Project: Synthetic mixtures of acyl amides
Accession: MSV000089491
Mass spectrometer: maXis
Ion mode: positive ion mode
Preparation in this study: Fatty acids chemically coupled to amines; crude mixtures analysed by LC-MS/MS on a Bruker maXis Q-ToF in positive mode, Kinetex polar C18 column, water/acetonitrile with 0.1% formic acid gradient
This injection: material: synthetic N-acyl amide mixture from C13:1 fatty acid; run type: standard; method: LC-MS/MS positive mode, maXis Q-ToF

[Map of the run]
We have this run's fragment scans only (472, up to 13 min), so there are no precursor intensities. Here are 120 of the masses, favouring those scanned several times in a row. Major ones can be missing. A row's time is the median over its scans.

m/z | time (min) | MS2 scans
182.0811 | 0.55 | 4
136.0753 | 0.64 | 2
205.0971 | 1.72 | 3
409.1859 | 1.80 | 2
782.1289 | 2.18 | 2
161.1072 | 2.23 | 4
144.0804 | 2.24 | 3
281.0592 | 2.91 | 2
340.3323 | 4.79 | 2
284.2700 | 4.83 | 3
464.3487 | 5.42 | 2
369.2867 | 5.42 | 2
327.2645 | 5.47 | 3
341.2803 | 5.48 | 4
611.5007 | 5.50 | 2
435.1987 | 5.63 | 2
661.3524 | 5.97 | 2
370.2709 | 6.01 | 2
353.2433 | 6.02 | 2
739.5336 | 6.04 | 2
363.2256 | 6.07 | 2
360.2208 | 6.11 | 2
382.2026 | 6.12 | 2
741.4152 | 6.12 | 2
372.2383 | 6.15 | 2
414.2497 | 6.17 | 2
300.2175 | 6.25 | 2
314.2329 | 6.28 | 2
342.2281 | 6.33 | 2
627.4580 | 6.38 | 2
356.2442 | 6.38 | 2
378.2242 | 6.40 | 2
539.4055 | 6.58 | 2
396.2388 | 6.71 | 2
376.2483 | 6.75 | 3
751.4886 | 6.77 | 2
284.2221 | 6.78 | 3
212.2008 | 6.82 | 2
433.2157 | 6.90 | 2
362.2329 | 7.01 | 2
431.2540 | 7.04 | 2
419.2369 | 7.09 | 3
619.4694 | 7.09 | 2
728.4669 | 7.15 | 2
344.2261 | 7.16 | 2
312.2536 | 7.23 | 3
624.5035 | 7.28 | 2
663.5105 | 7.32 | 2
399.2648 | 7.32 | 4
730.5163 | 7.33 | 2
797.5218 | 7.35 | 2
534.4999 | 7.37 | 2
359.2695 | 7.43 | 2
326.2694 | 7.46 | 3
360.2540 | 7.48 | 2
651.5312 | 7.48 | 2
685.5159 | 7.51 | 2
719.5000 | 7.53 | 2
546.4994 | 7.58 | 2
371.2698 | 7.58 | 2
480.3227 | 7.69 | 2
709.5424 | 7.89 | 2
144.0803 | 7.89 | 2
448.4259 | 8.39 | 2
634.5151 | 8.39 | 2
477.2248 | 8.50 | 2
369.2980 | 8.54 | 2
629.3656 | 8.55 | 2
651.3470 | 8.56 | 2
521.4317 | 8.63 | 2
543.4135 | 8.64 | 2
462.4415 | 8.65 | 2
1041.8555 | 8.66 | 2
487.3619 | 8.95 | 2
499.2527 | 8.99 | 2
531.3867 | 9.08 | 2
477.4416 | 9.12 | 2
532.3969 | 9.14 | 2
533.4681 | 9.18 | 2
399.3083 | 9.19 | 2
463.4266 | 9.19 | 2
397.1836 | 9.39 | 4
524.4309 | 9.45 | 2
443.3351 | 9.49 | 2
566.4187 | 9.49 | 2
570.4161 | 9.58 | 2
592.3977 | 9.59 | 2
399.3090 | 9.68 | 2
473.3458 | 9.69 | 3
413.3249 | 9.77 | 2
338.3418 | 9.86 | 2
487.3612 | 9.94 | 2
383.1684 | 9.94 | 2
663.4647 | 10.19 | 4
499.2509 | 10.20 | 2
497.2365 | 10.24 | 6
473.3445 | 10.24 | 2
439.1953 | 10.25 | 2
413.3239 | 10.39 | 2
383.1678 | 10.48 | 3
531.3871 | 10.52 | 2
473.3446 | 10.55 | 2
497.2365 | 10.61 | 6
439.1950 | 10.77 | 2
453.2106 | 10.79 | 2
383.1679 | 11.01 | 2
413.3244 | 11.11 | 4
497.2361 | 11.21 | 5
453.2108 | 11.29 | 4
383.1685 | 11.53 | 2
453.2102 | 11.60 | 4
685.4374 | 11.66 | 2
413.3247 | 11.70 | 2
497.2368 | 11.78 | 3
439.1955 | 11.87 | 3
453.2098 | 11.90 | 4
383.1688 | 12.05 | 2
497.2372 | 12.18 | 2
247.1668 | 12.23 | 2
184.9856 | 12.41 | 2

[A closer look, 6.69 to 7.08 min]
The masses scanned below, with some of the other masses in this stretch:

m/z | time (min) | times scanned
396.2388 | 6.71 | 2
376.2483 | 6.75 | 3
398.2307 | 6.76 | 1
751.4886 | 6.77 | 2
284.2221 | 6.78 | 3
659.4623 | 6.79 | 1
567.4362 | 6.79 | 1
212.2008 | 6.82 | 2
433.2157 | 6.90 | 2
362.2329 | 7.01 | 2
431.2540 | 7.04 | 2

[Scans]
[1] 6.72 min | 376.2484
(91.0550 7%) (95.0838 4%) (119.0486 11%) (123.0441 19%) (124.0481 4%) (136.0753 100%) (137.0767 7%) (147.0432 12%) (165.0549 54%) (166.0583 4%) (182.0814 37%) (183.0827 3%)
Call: The ion is C22H34NO4+.
Fragment ions: 119.0486 C8H7O+; 123.0441 C7H7O2+; 136.0753 C8H10NO+; 147.0432 C9H7O2+; 165.0549 C9H9O3+; 182.0814 C9H12NO3+ (C13H22O lost)

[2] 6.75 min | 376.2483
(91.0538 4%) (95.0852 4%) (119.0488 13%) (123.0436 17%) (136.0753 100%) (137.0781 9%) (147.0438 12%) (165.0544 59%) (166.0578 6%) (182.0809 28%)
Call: The ion is C22H34NO4+. Class: Carboxylic acids and derivatives.
Fragment ions: 91.0538 C7H7+; 119.0488 C8H7O+; 123.0436 C7H7O2+; 136.0753 C8H10NO+; 147.0438 C9H7O2+; 165.0544 C9H9O3+; 182.0809 C9H12NO3+ (C13H22O lost)

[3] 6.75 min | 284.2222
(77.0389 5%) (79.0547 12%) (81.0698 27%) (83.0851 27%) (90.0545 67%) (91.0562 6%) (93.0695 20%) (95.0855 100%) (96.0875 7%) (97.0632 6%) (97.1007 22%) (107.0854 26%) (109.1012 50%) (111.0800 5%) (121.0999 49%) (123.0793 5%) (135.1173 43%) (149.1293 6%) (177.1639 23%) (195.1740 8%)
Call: The ion is C16H30NO3+. Class: Carboxylic acids and derivatives.
Fragment ions: 77.0389 C6H5+; 79.0547 C6H7+; 81.0698 C6H9+; 83.0851 C6H11+; 90.0545 C3H8NO2+ (C13H22O lost); 93.0695 C7H9+ (C9H21NO3 lost); 95.0855 C7H11+ (C9H19NO3 lost); 97.1007 C7H13+ (C9H17NO3 lost); 107.0854 C8H11+ (C8H19NO3 lost); 109.1012 C8H13+ (C8H17NO3 lost); 111.0800 C7H11O+ (C9H19NO2 lost); 121.0999 C9H13+ (C7H17NO3 lost); 123.0793 C8H11O+ (C8H19NO2 lost); 135.1173 C10H15+ (C6H15NO3 lost); 177.1639 C13H21+ (C3H9NO3 lost); 195.1740 C13H23O+ (C3H7NO2 lost)

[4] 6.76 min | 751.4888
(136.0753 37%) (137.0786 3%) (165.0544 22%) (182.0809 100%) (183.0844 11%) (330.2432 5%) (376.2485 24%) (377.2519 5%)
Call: Ion C44H67N2O8+, likely [2M+H]+ of C22H33NO4; structure open. Another ion of the same compound would help confirm this.
Fragment ions: 136.0753 C8H10NO+; 165.0544 C9H9O3+; 182.0809 C9H12NO3+; 330.2432 C21H32NO2+; 376.2485 C22H34NO4+

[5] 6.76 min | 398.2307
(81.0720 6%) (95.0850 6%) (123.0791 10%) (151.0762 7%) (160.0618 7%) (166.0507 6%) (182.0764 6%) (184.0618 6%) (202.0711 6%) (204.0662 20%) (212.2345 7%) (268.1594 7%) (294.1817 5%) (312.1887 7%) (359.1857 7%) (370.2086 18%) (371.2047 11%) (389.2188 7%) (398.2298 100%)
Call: Comes out with scan 4, and together they fit one molecule, C22H33NO4, as [2M+H]+ there and [M+Na]+ here. That would make the ion C22H33NNaO4+.

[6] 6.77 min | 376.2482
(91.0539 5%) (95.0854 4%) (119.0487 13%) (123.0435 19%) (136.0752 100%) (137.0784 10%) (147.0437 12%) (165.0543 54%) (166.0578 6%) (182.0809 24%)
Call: Comes out with scan 4, and together they fit one molecule, C22H33NO4, as [2M+H]+ there and [M+H]+ here. The ion is then C22H34NO4+.
Fragment ions: 91.0539 C7H7+; 95.0854 C7H11+; 119.0487 C8H7O+; 123.0435 C7H7O2+; 136.0752 C8H10NO+; 147.0437 C9H7O2+; 165.0543 C9H9O3+; 182.0809 C9H12NO3+ (C13H22O lost)

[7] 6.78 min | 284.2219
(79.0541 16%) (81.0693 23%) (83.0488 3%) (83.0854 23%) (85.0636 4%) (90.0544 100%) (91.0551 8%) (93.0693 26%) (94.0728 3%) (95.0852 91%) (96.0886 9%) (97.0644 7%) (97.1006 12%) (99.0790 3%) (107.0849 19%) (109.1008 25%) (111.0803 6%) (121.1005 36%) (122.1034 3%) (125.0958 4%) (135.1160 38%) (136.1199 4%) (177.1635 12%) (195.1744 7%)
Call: The ion is C16H30NO3+. Class: Carboxylic acids and derivatives.
Fragment ions: 79.0541 C6H7+; 81.0693 C6H9+; 83.0854 C6H11+; 90.0544 C3H8NO2+ (C13H22O lost); 93.0693 C7H9+ (C9H21NO3 lost); 95.0852 C7H11+ (C9H19NO3 lost); 97.0644 C6H9O+ (C10H21NO2 lost); 97.1006 C7H13+ (C9H17NO3 lost); 107.0849 C8H11+ (C8H19NO3 lost); 109.1008 C8H13+ (C8H17NO3 lost); 111.0803 C7H11O+ (C9H19NO2 lost); 121.1005 C9H13+ (C7H17NO3 lost); 135.1160 C10H15+ (C6H15NO3 lost); 177.1635 C13H21+ (C3H9NO3 lost); 195.1744 C13H23O+ (C3H7NO2 lost)

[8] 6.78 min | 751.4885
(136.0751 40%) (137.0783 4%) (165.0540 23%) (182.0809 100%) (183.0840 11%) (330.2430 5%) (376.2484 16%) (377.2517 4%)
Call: Best ion formula, uncertain: C44H67N2O8+. Another ion of the same compound would help confirm this.
Fragment ions: 136.0751 C8H10NO+; 165.0540 C9H9O3+; 182.0809 C9H12NO3+; 330.2430 C21H32NO2+; 376.2484 C22H34NO4+

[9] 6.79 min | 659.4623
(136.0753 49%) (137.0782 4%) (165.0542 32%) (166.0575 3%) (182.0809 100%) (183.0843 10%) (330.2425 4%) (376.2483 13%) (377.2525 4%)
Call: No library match. Formula candidates: C38H63N2O7+, score 0.40. Fragments with one fitting formula: 136.0753 C8H10NO+.

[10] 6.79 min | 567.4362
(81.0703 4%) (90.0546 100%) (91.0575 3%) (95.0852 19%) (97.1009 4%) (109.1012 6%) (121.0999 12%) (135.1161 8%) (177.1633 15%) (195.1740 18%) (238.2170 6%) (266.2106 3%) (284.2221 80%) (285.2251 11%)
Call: Best ion formula, uncertain: C32H59N2O6+.
Fragment ions: 90.0546 C3H8NO2+; 95.0852 C7H11+; 97.1009 C7H13+; 109.1012 C8H13+; 121.0999 C9H13+; 135.1161 C10H15+; 177.1633 C13H21+; 195.1740 C13H23O+; 238.2170 C15H28NO+; 284.2221 C16H30NO3+

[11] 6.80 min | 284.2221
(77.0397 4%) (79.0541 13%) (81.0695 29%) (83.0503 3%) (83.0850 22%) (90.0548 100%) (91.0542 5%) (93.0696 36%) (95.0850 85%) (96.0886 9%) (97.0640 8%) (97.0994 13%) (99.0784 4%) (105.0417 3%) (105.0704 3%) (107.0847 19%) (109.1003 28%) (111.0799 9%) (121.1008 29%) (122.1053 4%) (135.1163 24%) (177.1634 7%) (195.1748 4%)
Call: The ion is C16H30NO3+. Class: Carboxylic acids and derivatives.
Fragment ions: 79.0541 C6H7+; 81.0695 C6H9+; 83.0850 C6H11+; 90.0548 C3H8NO2+ (C13H22O lost); 91.0542 C7H7+; 93.0696 C7H9+ (C9H21NO3 lost); 95.0850 C7H11+ (C9H19NO3 lost); 97.0640 C6H9O+ (C10H21NO2 lost); 107.0847 C8H11+ (C8H19NO3 lost); 109.1003 C8H13+ (C8H17NO3 lost); 111.0799 C7H11O+ (C9H19NO2 lost); 121.1008 C9H13+ (C7H17NO3 lost); 135.1163 C10H15+ (C6H15NO3 lost); 177.1634 C13H21+ (C3H9NO3 lost)

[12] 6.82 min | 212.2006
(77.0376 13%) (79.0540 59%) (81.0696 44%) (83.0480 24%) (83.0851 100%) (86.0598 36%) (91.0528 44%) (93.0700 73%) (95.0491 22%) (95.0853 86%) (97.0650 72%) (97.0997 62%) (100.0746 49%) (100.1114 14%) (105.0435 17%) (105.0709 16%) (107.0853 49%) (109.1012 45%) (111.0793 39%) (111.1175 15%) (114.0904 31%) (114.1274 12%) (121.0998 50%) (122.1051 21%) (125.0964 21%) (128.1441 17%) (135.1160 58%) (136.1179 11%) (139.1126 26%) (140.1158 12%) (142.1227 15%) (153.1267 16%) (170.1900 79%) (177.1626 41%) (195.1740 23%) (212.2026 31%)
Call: Tentatively the lipid FA 13:1 amide (C13H25NO, [M+H]+).
Fragment ions: 77.0376 C6H5+; 79.0540 C6H7+; 81.0696 C6H9+ (C7H17NO lost); 83.0480 C5H7O+ (C8H19N lost); 83.0851 C6H11+ (C7H15NO lost); 86.0598 C4H8NO+ (C9H18 lost); 93.0700 C7H9+; 95.0491 C6H7O+; 95.0853 C7H11+ (C6H15NO lost); 97.0650 C6H9O+ (C7H17N lost); 100.0746 C5H10NO+ (C8H16 lost); 100.1114 C6H14N+ (C7H12O lost); 107.0853 C8H11+; 109.1012 C8H13+ (C5H13NO lost); 111.0793 C7H11O+ (C6H15N lost); 111.1175 C8H15+ (C5H11NO lost); 114.0904 C6H12NO+ (C7H14 lost); 114.1274 C7H16N+ (C6H10O lost); 125.0964 C8H13O+ (C5H13N lost); 135.1160 C10H15+; 142.1227 C8H16NO+ (C5H10 lost); 153.1267 C10H17O+ (C3H9N lost); 170.1900 C11H24N+ (C2H2O lost); 177.1626 C13H21+ (H2O + NH3 lost); 195.1740 C13H23O+ (NH3 lost); 212.2026 precursor

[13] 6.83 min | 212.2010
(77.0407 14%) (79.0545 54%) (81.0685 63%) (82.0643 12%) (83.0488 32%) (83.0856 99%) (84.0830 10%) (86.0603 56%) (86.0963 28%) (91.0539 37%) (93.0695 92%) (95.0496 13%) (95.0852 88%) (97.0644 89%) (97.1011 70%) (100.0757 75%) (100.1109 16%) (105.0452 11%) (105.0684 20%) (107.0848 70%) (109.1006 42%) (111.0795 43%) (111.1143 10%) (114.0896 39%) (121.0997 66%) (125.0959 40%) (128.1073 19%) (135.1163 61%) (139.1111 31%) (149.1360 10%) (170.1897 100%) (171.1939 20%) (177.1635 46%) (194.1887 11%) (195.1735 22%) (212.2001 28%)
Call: Ion C13H26NO+, likely [M+H]+ of C13H25NO; structure open.
Fragment ions: 79.0545 C6H7+; 82.0643 C5H8N+ (C8H18O lost); 83.0488 C5H7O+ (C8H19N lost); 83.0856 C6H11+ (C7H15NO lost); 86.0603 C4H8NO+ (C9H18 lost); 86.0963 C5H12N+ (C8H14O lost); 91.0539 C7H7+; 93.0695 C7H9+; 95.0496 C6H7O+; 95.0852 C7H11+ (C6H15NO lost); 97.0644 C6H9O+ (C7H17N lost); 97.1011 C7H13+ (C6H13NO lost); 100.0757 C5H10NO+ (C8H16 lost); 100.1109 C6H14N+ (C7H12O lost); 107.0848 C8H11+; 109.1006 C8H13+ (C5H13NO lost); 111.0795 C7H11O+ (C6H15N lost); 125.0959 C8H13O+ (C5H13N lost); 128.1073 C7H14NO+ (C6H12 lost); 135.1163 C10H15+; 139.1111 C9H15O+ (C4H11N lost); 170.1897 C11H24N+ (C2H2O lost); 177.1635 C13H21+ (H2O + NH3 lost); 195.1735 C13H23O+ (NH3 lost); 212.2001 precursor

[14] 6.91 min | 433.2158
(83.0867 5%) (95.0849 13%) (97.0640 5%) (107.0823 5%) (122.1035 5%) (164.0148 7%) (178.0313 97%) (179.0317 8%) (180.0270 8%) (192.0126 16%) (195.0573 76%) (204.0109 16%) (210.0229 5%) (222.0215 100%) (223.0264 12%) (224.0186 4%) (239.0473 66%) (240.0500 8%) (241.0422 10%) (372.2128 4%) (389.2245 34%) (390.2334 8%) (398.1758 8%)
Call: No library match. No confident formula. Precursor loses CO2 to 389.2245. Fragments with one fitting formula: 95.0849 C7H11+.

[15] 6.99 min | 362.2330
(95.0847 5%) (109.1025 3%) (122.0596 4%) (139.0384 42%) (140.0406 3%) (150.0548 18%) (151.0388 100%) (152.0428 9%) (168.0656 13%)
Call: The ion is C21H32NO4+.
Fragment ions: 95.0847 C7H11+; 139.0384 C7H7O3+; 150.0548 C8H8NO2+; 151.0388 C8H7O3+; 168.0656 C8H10NO3+ (C13H22O lost)

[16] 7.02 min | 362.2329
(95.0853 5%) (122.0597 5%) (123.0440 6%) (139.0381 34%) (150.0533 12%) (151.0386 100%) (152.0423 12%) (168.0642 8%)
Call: The ion is C21H32NO4+.
Fragment ions: 95.0853 C7H11+; 122.0597 C7H8NO+; 123.0440 C7H7O2+; 139.0381 C7H7O3+; 151.0386 C8H7O3+; 168.0642 C8H10NO3+ (C13H22O lost)

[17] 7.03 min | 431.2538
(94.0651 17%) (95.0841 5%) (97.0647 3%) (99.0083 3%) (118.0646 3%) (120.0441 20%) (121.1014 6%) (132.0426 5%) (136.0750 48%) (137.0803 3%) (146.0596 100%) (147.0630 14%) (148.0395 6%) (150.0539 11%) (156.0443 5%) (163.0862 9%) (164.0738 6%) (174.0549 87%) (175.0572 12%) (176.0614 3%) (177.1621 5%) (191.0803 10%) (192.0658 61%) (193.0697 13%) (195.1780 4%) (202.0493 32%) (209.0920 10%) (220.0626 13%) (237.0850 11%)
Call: Best ion formula, uncertain: C24H35N2O5+.
Fragment ions: 94.0651 C6H8N+; 120.0441 C7H6NO+; 121.1014 C9H13+; 136.0750 C8H10NO+; 146.0596 C9H8NO+; 148.0395 C8H6NO2+; 150.0539 C8H8NO2+; 156.0443 C10H6NO+; 163.0862 C9H11N2O+; 174.0549 C10H8NO2+; 191.0803 C10H11N2O2+; 192.0658 C10H10NO3+; 202.0493 C11H8NO3+; 209.0920 C10H13N2O3+; 220.0626 C14H8N2O+•

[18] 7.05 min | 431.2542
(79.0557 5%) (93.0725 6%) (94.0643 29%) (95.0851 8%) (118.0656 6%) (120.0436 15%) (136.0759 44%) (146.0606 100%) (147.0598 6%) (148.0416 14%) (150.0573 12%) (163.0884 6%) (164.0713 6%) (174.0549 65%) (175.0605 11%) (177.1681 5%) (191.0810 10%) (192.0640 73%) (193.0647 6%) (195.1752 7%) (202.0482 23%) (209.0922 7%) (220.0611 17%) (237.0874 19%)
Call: Best ion formula, uncertain: C24H35N2O5+.
Fragment ions: 94.0643 C6H8N+; 95.0851 C7H11+; 118.0656 C8H8N+; 120.0436 C7H6NO+; 136.0759 C8H10NO+; 146.0606 C9H8NO+; 174.0549 C10H8NO2+; 191.0810 C10H11N2O2+; 192.0640 C10H10NO3+; 209.0922 C10H13N2O3+; 237.0874 C11H13N2O4+ (C13H22O lost)

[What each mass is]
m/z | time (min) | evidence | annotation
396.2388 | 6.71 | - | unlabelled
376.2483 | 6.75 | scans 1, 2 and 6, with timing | probably [M+H]+ of the molecule that gives 751.4886 (C22H33NO4)
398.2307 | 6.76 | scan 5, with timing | probably [M+Na]+ of the molecule that gives 751.4886 (C22H33NO4)
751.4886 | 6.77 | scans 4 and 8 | probably C22H33NO4 [2M+H]+
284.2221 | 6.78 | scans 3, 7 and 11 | C16H30NO3+
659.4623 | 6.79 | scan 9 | unlabelled
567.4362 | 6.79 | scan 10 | tentatively C32H59N2O6+
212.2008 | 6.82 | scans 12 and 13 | tentatively FA 13:1 amide, C13H25NO [M+H]+, usually a lab contaminant
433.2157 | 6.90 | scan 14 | unlabelled
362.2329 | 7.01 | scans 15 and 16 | C21H32NO4+
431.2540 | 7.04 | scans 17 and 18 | tentatively C24H35N2O5+

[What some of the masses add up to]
- At 6.77 min, 3 masses probably come from one molecule, C22H33NO4: 751.4886 [2M+H]+, 376.2483 [M+H]+ and 398.2307 [M+Na]+.